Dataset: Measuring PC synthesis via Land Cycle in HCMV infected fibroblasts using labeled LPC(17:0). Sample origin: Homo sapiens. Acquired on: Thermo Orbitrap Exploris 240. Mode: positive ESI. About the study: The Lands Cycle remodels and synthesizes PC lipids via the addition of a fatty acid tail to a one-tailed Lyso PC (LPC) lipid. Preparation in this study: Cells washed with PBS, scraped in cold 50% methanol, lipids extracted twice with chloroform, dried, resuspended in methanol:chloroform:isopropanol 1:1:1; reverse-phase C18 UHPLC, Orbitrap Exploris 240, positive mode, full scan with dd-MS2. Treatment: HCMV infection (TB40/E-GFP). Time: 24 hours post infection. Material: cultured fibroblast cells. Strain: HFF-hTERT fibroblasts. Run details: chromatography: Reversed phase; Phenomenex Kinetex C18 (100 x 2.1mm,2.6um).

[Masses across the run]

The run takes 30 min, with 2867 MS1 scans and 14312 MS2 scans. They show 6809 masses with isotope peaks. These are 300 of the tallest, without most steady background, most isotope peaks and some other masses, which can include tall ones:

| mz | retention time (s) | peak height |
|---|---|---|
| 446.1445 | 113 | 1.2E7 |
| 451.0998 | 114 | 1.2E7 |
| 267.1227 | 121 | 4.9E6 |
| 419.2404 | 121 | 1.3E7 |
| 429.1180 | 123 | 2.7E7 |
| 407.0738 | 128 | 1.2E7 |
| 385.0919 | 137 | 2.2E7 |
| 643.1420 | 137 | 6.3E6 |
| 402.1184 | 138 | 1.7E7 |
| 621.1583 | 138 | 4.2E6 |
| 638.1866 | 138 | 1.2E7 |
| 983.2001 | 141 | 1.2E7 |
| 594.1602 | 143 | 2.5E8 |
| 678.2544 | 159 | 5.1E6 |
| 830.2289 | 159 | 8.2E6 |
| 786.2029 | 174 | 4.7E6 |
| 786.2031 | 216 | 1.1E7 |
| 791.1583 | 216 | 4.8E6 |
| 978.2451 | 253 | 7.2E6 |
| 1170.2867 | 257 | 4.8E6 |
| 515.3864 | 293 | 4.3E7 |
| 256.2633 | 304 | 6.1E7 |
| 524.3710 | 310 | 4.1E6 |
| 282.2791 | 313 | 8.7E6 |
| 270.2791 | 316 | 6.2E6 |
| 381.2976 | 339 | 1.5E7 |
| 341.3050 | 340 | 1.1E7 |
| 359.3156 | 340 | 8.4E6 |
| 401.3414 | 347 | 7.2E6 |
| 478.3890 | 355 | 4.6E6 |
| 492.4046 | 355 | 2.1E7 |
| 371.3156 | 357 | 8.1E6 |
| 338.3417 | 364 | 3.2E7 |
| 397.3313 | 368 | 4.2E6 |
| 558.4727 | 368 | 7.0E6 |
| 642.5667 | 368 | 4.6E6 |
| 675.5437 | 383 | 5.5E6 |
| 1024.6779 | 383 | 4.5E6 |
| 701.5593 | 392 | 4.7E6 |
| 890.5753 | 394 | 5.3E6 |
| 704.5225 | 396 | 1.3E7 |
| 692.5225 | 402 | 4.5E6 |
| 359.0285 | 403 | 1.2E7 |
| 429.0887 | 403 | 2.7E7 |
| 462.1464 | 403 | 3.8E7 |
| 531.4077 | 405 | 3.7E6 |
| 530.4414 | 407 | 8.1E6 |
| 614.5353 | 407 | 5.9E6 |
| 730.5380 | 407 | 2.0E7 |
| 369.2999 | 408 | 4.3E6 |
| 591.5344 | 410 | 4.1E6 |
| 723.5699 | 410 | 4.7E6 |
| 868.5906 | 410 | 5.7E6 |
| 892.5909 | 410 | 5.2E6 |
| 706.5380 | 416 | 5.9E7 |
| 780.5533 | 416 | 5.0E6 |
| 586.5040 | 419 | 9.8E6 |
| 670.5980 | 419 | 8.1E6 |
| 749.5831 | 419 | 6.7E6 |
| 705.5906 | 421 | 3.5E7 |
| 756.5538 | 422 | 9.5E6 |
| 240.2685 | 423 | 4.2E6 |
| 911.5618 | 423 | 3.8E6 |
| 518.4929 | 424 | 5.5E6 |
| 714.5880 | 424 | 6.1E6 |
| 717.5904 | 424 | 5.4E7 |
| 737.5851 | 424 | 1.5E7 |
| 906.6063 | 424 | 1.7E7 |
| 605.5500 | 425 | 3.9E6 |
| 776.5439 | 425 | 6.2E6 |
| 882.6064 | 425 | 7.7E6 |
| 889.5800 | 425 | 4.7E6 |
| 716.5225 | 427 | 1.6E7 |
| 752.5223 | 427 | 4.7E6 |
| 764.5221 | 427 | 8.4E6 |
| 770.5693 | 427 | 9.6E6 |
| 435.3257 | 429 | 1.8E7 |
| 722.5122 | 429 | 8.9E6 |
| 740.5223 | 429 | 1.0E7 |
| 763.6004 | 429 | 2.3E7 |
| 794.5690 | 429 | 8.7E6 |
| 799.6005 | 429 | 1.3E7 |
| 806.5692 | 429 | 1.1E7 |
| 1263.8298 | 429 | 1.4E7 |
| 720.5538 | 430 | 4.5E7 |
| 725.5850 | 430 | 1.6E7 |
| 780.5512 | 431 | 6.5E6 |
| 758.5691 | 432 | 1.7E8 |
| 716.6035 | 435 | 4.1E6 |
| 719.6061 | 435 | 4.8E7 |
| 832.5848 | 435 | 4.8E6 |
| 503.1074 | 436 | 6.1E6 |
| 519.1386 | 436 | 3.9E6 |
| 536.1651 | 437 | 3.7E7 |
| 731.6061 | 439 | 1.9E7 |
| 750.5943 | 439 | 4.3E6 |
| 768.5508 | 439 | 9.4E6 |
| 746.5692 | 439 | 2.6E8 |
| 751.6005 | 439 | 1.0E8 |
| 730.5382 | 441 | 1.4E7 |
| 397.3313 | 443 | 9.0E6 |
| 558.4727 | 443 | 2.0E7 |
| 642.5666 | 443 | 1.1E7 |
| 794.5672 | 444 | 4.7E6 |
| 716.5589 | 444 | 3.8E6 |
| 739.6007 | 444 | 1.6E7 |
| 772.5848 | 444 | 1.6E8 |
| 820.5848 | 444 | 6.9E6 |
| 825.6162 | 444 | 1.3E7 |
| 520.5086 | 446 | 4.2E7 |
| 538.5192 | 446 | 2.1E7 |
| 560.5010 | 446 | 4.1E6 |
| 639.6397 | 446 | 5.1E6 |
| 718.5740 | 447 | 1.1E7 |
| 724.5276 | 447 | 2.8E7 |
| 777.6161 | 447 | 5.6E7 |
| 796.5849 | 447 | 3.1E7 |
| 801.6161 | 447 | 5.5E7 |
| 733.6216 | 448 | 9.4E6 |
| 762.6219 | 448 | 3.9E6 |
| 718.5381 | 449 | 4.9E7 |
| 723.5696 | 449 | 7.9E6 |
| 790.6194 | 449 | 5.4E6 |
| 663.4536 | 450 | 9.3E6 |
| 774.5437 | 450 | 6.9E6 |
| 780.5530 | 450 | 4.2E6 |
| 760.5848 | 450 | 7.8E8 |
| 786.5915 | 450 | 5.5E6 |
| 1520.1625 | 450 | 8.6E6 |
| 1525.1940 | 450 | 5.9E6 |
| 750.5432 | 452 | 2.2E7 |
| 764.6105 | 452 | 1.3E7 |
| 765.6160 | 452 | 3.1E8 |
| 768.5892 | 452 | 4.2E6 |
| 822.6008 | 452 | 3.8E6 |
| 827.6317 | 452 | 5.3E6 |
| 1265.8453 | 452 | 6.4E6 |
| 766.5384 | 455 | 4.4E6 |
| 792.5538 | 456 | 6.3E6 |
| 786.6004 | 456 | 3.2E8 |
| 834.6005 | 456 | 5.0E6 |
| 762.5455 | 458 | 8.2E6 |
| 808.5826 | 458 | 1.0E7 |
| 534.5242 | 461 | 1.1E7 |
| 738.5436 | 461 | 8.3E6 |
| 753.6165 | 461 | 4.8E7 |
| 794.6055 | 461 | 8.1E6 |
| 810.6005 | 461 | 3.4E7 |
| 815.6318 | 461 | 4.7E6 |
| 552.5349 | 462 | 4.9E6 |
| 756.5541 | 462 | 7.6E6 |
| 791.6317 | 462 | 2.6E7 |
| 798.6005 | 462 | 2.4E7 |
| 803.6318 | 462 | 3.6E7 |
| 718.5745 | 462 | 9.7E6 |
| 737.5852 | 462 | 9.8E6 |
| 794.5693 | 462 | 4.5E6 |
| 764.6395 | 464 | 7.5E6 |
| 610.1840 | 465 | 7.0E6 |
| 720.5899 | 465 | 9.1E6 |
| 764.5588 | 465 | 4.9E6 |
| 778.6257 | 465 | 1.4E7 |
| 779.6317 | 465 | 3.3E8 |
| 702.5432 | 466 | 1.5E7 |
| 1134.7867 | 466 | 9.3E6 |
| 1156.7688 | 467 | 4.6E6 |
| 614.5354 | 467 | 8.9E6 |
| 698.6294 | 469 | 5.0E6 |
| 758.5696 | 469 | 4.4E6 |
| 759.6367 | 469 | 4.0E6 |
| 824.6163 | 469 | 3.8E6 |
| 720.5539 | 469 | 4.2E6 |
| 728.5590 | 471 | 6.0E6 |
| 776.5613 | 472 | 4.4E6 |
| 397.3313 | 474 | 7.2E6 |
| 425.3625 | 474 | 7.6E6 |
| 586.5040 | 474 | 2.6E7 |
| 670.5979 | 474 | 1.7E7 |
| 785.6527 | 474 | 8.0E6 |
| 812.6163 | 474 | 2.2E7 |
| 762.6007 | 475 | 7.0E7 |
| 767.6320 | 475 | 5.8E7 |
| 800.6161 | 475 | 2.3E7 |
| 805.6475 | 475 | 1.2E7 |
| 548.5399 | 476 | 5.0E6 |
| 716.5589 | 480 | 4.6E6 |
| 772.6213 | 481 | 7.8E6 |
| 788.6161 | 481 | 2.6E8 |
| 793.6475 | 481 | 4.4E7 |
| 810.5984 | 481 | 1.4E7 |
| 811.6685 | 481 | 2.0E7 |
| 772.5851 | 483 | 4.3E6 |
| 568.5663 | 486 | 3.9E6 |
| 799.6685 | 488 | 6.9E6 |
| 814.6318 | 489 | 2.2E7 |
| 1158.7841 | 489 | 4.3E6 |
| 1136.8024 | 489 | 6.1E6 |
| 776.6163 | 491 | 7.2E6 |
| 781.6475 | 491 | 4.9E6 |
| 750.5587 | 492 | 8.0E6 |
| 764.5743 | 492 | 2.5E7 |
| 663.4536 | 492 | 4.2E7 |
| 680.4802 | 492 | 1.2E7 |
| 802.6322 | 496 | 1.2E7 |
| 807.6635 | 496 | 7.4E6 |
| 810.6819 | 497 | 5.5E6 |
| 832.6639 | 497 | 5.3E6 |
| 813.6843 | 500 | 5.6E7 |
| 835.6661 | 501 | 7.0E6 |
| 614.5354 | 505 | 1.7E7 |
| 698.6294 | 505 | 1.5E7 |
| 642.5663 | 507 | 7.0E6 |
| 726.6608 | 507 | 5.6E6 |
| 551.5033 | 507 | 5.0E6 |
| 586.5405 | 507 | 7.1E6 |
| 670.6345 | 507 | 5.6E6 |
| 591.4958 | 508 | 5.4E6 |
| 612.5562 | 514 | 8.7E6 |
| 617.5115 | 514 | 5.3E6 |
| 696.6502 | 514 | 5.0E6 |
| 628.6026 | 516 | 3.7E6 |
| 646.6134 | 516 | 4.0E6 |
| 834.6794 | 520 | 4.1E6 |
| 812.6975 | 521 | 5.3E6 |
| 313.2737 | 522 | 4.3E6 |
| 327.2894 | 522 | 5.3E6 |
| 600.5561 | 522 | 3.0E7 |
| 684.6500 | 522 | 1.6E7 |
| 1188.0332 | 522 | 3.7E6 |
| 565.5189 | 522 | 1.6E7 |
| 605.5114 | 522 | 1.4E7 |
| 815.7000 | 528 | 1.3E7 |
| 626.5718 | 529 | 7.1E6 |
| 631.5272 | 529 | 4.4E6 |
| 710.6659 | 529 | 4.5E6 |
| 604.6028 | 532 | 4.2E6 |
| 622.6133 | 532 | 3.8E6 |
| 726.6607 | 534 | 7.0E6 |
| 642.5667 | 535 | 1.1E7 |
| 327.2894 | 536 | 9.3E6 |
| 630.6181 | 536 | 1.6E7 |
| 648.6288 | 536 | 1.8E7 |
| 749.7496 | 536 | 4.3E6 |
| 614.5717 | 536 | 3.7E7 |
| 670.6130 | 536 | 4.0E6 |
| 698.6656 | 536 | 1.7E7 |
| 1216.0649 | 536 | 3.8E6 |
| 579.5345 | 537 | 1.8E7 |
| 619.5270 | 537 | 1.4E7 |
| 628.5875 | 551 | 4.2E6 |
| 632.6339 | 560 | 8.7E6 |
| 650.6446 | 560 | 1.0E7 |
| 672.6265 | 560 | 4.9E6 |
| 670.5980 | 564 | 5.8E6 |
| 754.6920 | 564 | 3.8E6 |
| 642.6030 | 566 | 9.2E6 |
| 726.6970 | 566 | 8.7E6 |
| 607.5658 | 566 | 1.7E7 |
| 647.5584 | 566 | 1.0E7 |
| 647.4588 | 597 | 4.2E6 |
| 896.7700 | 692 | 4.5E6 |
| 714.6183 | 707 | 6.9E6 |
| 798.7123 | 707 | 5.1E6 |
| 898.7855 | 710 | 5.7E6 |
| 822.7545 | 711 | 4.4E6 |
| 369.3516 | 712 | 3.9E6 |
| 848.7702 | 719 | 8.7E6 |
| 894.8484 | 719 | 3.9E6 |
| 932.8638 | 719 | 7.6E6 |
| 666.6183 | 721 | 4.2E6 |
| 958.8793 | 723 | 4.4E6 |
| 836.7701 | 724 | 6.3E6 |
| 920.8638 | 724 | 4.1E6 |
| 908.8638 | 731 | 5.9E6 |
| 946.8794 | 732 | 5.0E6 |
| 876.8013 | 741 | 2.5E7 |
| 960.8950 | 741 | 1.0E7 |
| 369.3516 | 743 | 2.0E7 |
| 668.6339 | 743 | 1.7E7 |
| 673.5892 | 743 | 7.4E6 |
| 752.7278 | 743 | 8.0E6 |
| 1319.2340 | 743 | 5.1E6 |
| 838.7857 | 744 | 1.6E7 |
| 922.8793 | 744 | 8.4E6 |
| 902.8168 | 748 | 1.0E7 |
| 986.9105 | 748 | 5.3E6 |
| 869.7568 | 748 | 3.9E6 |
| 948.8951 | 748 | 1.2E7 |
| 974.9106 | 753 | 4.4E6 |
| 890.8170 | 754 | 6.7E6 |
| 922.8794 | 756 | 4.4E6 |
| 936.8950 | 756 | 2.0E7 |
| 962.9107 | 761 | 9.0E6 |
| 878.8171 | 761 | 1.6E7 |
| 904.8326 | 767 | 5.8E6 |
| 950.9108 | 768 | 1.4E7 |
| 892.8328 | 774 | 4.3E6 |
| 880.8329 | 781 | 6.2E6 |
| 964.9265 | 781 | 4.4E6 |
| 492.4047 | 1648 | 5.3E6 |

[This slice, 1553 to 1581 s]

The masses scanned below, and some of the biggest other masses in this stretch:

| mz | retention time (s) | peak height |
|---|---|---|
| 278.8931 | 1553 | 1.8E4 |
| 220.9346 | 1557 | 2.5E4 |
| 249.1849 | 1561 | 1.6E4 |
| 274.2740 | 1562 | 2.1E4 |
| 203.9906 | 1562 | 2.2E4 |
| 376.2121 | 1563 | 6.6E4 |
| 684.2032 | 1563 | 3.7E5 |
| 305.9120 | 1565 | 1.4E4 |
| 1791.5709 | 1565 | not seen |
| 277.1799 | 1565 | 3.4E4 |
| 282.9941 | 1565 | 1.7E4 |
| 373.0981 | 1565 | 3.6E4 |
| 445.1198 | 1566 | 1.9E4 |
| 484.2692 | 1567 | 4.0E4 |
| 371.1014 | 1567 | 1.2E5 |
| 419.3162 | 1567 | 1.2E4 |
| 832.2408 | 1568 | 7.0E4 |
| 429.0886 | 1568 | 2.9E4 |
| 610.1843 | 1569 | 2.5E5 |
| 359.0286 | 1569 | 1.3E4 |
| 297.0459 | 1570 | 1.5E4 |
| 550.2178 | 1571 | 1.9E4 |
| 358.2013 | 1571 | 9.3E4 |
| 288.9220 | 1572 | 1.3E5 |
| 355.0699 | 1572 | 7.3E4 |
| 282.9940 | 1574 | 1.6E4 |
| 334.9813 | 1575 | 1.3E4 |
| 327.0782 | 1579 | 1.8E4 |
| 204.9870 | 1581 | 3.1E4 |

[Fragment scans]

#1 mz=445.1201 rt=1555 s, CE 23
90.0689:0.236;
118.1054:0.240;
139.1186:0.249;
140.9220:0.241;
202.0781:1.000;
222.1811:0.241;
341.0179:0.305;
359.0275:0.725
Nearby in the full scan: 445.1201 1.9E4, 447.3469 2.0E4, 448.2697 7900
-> Likely siloxane background ion.

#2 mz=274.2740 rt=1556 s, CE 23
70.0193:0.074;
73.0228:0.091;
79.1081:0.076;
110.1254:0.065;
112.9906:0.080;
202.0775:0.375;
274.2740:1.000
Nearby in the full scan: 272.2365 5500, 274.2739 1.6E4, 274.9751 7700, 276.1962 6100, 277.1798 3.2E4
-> Ion formula probably C16H36NO2+. A better scan would help confirm this.

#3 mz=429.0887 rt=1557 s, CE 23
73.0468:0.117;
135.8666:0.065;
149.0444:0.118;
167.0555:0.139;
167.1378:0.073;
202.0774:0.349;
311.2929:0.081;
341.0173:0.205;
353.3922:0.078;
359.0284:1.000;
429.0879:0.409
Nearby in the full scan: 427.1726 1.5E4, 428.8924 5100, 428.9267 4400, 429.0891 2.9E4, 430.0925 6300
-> Likely siloxane background ion.

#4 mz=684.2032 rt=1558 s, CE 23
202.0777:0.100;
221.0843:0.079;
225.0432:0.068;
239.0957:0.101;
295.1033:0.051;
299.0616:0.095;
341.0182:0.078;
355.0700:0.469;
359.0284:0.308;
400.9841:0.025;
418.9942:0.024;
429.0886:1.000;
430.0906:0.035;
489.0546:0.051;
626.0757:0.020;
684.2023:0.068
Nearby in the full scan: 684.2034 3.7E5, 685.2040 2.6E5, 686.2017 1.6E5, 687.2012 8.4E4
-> Likely siloxane background ion.

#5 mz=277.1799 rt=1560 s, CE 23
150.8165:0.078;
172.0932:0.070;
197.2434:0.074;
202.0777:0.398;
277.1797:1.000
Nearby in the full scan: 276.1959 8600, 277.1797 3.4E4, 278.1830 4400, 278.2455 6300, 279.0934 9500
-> Ion formula probably C17H25O3+.

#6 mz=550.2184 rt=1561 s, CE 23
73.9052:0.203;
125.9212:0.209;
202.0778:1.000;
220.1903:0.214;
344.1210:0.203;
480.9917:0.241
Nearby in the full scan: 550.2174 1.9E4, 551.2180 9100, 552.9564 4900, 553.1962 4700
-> Tentative formulas, best first: C29H32N3O8+ 0.16.

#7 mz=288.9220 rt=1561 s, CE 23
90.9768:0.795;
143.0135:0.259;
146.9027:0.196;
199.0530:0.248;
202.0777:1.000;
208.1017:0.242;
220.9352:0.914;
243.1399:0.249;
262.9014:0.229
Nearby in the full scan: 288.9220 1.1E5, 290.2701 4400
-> Likely inorganic or metal-containing ion. A better scan would help confirm this.

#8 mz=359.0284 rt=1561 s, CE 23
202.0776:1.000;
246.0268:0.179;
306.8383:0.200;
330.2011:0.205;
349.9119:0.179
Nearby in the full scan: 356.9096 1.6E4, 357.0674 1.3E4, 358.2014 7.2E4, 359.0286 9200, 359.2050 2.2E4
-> Tentative formulas, best first: C19H10ClF2O3+ 0.13. The spectrum may be mixed.

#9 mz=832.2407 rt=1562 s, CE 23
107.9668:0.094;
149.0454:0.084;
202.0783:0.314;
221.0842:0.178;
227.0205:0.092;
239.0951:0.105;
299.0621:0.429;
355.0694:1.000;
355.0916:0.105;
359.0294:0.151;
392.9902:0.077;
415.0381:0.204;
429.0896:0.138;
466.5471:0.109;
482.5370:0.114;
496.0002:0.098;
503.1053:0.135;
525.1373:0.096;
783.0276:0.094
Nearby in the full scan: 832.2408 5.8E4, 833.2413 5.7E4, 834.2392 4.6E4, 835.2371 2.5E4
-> Likely siloxane background ion.

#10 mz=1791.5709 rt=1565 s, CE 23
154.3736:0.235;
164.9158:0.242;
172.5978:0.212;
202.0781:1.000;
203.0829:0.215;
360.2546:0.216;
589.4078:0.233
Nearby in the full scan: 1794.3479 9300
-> Ion formula probably C86H98Cl3N10O26+.
Ranked candidates for C86H97Cl3N10O26 [M+H]+:
- Oritavancin, CNC(CC(C)C)C(=O)NC1C(=O)NC(CC(N)=O)C(=O)NC2C(=O)NC3C(=O)NC(C(=O)NC(C(=O)O)c4cc(O)cc(O)c4-c4cc3ccc4O)C(OC3CC(C)(N)C(O)C(C)O3)c3ccc(c(Cl)c3)Oc3cc2cc(c3OC2OC(CO)C(O)C(O)C2OC2CC(C)(NCc3ccc(-c4ccc(Cl)cc4)cc3)C(O)C(C)O2)Oc2ccc(cc2Cl)C1O: 0.41
- not listed: 0.59

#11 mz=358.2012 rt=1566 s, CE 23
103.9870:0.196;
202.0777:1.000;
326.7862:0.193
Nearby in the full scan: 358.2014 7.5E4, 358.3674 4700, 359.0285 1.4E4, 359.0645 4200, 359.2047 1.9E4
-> Ion formula probably C21H28NO4+. A better scan would help confirm this. Much of the strong signal is not assigned to this ion.

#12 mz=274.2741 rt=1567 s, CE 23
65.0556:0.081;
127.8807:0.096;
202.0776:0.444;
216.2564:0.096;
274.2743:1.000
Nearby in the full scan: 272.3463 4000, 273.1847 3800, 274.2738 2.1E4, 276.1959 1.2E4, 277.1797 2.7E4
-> Ion formula probably C16H36NO2+.

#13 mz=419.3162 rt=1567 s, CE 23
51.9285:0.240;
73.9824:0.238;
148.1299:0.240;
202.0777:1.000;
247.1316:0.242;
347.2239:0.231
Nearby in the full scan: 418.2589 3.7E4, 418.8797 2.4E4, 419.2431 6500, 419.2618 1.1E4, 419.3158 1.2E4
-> Ion formula probably C26H43O4+. A better scan would help confirm this. The spectrum may be mixed.

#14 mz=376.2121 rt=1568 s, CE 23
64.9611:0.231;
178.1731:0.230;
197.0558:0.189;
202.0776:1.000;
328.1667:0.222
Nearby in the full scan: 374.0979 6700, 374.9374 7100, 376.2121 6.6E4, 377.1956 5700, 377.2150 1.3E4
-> Ion formula probably C21H30NO5+. This ion alone may not settle the call.
Assigned peaks:
- 328.1667: C20H24O4+•

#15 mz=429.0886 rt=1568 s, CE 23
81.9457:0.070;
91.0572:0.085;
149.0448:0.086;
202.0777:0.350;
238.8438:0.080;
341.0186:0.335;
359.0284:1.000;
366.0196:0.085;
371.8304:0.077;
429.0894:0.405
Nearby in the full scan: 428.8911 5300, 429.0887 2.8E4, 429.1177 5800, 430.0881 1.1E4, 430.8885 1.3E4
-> Likely siloxane background ion.

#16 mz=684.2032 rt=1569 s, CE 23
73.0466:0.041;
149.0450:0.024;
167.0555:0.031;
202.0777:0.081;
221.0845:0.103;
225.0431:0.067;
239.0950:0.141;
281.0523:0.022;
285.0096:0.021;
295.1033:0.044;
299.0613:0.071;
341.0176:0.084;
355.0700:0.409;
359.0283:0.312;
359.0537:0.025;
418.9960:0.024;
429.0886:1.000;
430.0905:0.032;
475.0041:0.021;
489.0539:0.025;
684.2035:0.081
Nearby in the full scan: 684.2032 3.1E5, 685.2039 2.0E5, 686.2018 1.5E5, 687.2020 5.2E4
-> Likely siloxane background ion.

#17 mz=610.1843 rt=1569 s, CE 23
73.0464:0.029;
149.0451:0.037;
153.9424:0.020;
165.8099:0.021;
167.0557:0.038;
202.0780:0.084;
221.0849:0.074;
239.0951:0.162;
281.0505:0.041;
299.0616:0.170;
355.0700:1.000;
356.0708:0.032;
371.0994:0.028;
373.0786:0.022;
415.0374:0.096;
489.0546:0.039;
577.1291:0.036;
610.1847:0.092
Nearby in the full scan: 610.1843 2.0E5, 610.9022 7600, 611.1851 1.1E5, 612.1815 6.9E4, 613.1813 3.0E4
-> Likely siloxane background ion.

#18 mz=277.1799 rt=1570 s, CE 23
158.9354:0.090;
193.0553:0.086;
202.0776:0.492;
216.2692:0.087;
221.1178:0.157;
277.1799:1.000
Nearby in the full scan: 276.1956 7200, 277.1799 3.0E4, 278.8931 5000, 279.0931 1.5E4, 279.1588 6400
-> The ion is C17H25O3+. A better scan would help confirm this.

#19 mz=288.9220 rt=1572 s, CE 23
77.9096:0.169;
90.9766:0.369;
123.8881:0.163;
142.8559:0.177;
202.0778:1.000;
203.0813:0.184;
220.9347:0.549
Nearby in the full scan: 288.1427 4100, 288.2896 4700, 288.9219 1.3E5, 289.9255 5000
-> Likely inorganic or metal-containing ion. A better scan would help confirm this.

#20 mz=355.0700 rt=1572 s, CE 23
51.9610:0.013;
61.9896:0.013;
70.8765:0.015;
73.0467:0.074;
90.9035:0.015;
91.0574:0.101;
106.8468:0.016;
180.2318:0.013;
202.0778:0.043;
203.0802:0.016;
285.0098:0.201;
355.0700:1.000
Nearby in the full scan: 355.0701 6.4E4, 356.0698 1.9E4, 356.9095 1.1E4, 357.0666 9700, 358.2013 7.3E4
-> Likely siloxane background ion.

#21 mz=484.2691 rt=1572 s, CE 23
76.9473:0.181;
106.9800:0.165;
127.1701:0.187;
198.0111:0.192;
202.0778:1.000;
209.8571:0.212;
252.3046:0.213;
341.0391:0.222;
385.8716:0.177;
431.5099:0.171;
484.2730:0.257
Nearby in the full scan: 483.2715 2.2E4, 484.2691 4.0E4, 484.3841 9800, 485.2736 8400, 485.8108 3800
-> Tentative formulas, best first: C20H44N3O6P2+ 0.22.

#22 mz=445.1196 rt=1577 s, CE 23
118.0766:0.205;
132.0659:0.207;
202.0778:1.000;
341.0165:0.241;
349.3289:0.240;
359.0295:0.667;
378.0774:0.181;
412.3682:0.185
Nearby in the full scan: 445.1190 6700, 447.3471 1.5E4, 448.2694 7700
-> Likely siloxane background ion.

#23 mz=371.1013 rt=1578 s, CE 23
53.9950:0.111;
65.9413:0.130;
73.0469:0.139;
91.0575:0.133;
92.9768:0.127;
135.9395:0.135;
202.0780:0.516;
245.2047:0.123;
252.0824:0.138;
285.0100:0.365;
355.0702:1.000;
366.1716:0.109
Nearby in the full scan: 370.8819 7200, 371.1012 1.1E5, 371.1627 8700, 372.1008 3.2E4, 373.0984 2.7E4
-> Likely siloxane background ion. A better scan would help confirm this.

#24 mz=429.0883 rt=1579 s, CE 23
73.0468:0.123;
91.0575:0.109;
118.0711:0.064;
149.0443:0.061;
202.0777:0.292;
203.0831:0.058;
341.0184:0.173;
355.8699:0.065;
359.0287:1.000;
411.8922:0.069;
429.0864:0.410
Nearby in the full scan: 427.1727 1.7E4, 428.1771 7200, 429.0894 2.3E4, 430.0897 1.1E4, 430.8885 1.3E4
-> Likely siloxane background ion.

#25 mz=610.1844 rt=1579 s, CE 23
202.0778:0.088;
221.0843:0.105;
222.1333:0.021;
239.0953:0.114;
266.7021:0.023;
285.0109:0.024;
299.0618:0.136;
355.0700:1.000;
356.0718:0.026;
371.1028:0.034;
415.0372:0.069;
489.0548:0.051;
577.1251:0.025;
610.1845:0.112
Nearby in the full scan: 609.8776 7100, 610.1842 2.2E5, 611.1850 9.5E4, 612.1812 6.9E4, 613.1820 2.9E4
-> Likely siloxane background ion.

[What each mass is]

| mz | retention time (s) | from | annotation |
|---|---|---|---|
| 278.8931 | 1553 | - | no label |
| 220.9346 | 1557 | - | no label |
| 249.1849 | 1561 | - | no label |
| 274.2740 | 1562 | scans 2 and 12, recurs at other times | tentatively C16H36NO2+ (perhaps background, or a peak's tail) |
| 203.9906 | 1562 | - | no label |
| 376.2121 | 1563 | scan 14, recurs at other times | tentatively C21H30NO5+ (perhaps background, or a peak's tail) |
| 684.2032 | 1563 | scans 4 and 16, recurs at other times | probably a siloxane background ion (perhaps background, or a peak's tail) |
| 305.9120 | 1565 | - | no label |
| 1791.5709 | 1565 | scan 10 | tentatively C86H98Cl3N10O26+ (not in the survey scan, so doubtful) |
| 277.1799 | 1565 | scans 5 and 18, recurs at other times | tentatively C17H25O3+ (perhaps background, or a peak's tail) |
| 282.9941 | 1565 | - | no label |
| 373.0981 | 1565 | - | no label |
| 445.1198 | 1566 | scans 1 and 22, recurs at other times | probably a siloxane background ion (perhaps background, or a peak's tail) |
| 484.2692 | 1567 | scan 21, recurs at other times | no label (perhaps background, or a peak's tail) |
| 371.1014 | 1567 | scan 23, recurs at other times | probably a siloxane background ion (perhaps background, or a peak's tail) |
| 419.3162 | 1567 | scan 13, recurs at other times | tentatively C26H43O4+ (the spectrum may be mixed) (perhaps background, or a peak's tail) |
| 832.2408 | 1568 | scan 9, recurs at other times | probably a siloxane background ion (perhaps background, or a peak's tail) |
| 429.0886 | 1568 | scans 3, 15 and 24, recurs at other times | probably a siloxane background ion (perhaps background, or a peak's tail) |
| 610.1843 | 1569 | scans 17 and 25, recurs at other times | probably a siloxane background ion (perhaps background, or a peak's tail) |
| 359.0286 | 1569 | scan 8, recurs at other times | no label (perhaps background, or a peak's tail) |
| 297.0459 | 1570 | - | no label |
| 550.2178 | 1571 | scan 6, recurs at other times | no label (perhaps background, or a peak's tail) |
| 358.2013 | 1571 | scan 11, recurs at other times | tentatively C21H28NO4+ (the spectrum may be mixed) (perhaps background, or a peak's tail) |
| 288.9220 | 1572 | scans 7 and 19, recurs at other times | probably an inorganic or metal-containing ion (perhaps background, or a peak's tail) |
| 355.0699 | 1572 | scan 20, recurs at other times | probably a siloxane background ion (perhaps background, or a peak's tail) |
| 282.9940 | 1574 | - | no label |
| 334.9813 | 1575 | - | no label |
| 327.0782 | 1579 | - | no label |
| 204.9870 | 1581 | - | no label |